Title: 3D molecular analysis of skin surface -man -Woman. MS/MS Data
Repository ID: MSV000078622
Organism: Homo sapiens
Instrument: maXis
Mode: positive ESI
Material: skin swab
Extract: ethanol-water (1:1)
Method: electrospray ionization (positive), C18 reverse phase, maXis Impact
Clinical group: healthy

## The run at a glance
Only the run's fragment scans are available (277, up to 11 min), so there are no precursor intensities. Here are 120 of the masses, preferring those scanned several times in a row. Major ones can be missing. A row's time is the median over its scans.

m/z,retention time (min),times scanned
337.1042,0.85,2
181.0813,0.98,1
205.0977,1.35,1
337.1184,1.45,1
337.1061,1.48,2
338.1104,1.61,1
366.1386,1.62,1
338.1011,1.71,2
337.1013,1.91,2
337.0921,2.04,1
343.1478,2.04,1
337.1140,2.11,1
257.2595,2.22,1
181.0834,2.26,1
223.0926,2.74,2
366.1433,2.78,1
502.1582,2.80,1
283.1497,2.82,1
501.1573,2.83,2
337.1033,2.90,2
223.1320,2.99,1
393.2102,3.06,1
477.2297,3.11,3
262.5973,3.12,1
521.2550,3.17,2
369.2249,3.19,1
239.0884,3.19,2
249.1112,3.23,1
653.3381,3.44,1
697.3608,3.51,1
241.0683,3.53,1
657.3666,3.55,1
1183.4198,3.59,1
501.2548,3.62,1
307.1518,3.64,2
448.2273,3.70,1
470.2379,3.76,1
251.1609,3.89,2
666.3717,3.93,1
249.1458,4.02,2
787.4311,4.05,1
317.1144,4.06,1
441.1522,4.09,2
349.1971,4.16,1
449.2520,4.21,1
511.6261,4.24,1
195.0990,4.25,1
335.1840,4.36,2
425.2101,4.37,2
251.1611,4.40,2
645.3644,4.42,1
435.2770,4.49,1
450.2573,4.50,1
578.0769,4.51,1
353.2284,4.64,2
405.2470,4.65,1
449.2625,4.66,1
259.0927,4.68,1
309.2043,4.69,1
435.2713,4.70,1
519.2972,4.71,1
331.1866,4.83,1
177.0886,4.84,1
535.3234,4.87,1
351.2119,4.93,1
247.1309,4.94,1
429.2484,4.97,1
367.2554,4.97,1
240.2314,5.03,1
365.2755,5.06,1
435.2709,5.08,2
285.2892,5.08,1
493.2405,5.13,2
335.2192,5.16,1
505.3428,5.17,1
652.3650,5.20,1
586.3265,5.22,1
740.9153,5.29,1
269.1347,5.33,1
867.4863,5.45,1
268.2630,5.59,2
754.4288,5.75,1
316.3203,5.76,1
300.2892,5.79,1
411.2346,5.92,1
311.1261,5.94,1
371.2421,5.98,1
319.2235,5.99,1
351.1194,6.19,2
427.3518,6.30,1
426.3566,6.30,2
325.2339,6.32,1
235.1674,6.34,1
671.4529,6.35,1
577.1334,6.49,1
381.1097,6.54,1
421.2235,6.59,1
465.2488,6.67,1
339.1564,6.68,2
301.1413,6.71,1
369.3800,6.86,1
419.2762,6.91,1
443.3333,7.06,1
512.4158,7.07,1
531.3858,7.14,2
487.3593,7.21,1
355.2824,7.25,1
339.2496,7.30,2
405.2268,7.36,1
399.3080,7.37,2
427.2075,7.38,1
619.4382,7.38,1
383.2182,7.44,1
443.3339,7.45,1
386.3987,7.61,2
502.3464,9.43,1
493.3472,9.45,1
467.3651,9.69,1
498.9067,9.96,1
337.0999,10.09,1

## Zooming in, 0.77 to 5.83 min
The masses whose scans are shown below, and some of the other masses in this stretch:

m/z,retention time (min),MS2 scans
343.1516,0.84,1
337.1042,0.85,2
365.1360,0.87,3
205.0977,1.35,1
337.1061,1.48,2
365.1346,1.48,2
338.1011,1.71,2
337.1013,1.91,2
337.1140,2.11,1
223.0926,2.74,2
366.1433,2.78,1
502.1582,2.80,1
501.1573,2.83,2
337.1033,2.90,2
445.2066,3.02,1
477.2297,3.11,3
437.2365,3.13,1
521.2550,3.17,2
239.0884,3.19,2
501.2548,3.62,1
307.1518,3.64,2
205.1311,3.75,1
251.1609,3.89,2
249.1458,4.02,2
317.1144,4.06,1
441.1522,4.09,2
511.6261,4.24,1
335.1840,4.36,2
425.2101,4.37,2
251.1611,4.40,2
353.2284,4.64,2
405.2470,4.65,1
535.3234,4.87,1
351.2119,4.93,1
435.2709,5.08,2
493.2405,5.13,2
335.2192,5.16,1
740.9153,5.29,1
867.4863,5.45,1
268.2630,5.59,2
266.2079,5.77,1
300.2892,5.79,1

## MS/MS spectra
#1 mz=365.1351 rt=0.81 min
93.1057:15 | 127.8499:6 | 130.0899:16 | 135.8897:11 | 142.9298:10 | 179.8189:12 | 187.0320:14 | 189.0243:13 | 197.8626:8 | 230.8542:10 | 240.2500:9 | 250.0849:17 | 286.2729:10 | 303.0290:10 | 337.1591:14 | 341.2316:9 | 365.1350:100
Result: The ion is C20H22NaO5+. This ion alone may not settle the call.

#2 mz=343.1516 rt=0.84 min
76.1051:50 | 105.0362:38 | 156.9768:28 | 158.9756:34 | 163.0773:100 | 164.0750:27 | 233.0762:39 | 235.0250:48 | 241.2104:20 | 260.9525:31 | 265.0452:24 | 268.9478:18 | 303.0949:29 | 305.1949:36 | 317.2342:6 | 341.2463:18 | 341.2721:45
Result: The ion is C20H23O5+. This scan alone may not settle the call. Some main peaks are unassigned, so the spectrum may be mixed.

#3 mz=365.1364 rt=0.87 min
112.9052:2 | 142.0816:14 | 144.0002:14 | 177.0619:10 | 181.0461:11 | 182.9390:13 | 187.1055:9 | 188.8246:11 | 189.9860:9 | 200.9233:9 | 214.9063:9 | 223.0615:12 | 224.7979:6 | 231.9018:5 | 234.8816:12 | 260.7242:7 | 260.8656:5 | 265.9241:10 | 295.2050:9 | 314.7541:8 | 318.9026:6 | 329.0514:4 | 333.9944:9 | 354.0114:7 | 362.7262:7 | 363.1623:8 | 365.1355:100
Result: The ion is C20H22NaO5+. This ion alone may not settle the call.

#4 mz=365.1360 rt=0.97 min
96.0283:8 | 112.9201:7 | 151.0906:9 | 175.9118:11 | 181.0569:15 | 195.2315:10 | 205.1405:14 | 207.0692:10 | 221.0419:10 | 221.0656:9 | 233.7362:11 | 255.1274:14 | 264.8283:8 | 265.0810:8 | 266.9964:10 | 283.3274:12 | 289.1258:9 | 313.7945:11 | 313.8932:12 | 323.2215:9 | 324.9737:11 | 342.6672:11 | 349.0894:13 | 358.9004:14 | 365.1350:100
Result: Ion formula probably C20H22NaO5+. This ion alone may not settle the call. Some main peaks are unassigned, so the spectrum may be mixed.

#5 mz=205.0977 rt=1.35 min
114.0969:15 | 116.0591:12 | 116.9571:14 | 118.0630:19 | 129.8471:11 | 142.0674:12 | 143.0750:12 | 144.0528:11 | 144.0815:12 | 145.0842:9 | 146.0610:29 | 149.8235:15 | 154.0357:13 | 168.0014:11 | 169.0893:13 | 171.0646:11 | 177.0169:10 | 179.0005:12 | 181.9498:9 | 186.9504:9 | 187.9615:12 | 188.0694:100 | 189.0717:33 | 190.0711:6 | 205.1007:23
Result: The ion is C11H13N2O2+.

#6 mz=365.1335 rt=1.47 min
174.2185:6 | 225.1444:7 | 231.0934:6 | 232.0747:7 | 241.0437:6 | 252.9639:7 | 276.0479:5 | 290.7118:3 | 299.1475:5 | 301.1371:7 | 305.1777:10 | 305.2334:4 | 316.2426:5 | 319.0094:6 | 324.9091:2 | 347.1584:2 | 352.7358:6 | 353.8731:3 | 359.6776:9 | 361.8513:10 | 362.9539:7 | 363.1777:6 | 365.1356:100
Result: Ion formula probably C20H22NaO5+. This ion alone may not settle the call.

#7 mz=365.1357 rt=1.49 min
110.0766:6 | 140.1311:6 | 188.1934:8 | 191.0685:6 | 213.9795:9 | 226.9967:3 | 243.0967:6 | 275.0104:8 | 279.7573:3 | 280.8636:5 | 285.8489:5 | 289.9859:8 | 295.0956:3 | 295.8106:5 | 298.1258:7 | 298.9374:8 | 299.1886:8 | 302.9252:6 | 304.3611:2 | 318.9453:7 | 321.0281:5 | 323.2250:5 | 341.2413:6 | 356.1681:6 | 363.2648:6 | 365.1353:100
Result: Ion formula probably C20H22NaO5+. This ion alone may not settle the call.

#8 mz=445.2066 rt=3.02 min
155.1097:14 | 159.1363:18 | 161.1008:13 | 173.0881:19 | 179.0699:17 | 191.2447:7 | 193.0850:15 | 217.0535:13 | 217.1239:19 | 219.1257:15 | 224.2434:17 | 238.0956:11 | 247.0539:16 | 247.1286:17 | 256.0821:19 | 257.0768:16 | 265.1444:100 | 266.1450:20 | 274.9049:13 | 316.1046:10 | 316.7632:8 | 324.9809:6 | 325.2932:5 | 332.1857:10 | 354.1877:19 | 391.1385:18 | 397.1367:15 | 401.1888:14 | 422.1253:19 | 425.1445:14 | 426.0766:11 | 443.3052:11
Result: Ion formula probably C21H33O10+. Some main peaks are unassigned, so the spectrum may be mixed.

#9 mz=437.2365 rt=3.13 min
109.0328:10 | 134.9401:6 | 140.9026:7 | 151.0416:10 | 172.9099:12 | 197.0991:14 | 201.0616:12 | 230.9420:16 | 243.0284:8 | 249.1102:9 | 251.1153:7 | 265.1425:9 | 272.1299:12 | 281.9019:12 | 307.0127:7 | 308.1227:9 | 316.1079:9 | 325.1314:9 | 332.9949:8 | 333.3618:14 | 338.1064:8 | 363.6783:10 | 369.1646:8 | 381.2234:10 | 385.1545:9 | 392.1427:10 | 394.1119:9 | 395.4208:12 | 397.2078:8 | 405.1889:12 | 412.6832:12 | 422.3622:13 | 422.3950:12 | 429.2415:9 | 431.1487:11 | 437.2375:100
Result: Ion formula probably C18H38NaO10+. This ion alone may not settle the call. Some main peaks are unassigned, so the spectrum may be mixed.

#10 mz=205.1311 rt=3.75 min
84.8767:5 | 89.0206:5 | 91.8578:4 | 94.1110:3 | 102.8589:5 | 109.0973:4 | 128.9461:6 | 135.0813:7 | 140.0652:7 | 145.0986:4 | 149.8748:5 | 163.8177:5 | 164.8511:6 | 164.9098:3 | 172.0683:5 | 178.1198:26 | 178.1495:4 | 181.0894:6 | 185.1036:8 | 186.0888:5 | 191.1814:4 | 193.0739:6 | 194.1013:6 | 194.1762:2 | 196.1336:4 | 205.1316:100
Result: The ion is C10H18N2NaO+. This ion alone may not settle the call.

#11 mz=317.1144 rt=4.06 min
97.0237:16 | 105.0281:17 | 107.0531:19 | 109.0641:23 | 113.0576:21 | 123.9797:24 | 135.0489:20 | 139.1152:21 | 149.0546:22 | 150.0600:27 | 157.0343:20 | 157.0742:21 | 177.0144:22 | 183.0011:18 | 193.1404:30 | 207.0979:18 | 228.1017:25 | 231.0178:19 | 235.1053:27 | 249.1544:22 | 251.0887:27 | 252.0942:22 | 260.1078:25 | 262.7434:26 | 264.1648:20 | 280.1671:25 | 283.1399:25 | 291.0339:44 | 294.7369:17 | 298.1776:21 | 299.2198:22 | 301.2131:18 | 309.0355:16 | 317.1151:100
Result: Ion formula probably C15H22ClO5+. The call may need more than this one scan. Some main peaks are unassigned, so the spectrum may be mixed.

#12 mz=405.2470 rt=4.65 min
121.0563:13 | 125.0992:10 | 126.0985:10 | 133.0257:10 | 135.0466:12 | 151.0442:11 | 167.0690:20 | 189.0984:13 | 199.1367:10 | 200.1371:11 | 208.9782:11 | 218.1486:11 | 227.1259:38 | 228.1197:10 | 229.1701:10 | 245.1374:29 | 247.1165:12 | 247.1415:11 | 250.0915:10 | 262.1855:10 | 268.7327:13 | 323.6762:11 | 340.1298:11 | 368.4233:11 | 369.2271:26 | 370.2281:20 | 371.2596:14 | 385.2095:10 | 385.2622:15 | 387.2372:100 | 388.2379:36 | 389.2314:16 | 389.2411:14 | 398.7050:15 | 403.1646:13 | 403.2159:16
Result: The ion is C20H37O8+. This scan alone may not settle the call. Some main peaks are unassigned, so the spectrum may be mixed.

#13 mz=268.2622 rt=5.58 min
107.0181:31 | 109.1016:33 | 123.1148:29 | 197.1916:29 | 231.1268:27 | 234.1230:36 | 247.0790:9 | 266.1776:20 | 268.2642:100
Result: Ion formula probably C17H34NO+. This scan alone may not settle the call.

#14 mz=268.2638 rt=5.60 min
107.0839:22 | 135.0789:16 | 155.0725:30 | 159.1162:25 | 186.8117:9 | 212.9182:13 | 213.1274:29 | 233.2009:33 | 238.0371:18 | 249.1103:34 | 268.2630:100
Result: Ion formula probably C17H34NO+. This scan alone may not settle the call.

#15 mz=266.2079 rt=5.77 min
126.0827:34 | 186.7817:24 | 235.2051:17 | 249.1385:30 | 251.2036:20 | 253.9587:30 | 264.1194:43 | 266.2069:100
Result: Ion formula probably C14H29NNaO2+. This ion alone may not settle the call.

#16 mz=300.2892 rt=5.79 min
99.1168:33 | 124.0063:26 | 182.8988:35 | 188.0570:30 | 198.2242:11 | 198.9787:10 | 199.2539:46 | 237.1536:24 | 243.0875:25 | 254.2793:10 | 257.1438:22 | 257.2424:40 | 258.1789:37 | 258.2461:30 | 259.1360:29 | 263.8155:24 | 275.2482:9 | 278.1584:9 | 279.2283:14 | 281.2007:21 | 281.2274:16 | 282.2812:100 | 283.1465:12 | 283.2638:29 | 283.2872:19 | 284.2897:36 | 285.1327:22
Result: Assigned ions: 283.2638 C18H35O2+, 282.2812 C18H36NO+, 99.1168 C7H15+. Ion formula probably C18H38NO2+. Some main peaks are unassigned, so the spectrum may be mixed.

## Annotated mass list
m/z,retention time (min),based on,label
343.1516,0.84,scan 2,probably C20H23O5+ (the spectrum may be mixed)
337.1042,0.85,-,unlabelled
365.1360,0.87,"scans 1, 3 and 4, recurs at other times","probably C20H22NaO5+ (perhaps background, or a peak's tail)"
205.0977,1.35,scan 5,probably C11H13N2O2+
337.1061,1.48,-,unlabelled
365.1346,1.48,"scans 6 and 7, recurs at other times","tentatively C20H22NaO5+ (perhaps background, or a peak's tail)"
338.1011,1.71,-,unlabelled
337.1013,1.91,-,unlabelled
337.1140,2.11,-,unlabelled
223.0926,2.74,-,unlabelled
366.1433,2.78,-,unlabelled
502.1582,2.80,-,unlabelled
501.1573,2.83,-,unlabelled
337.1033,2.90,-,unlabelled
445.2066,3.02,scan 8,tentatively C21H33O10+ (the spectrum may be mixed)
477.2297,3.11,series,"probably an ethoxylated polymer, one of a series 44.026 Da apart in neutral mass"
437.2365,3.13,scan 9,tentatively C18H38NaO10+ (the spectrum may be mixed)
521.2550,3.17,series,"probably an ethoxylated polymer, one of a series 44.026 Da apart in neutral mass"
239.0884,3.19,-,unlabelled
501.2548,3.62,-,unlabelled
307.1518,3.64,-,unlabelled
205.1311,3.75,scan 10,probably C10H18N2NaO+
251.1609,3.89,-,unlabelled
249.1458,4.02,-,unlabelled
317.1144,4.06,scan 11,tentatively C15H22ClO5+ (the spectrum may be mixed)
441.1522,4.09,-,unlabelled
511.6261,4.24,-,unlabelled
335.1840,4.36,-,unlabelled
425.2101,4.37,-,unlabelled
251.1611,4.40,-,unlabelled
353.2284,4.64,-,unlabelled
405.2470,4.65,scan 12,probably C20H37O8+ (the spectrum may be mixed)
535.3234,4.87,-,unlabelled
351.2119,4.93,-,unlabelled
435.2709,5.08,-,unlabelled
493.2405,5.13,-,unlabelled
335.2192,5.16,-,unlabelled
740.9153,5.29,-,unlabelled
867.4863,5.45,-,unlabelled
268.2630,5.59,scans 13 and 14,tentatively C17H34NO+
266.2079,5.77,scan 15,tentatively C14H29NNaO2+
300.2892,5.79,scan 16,tentatively C18H38NO2+ (the spectrum may be mixed)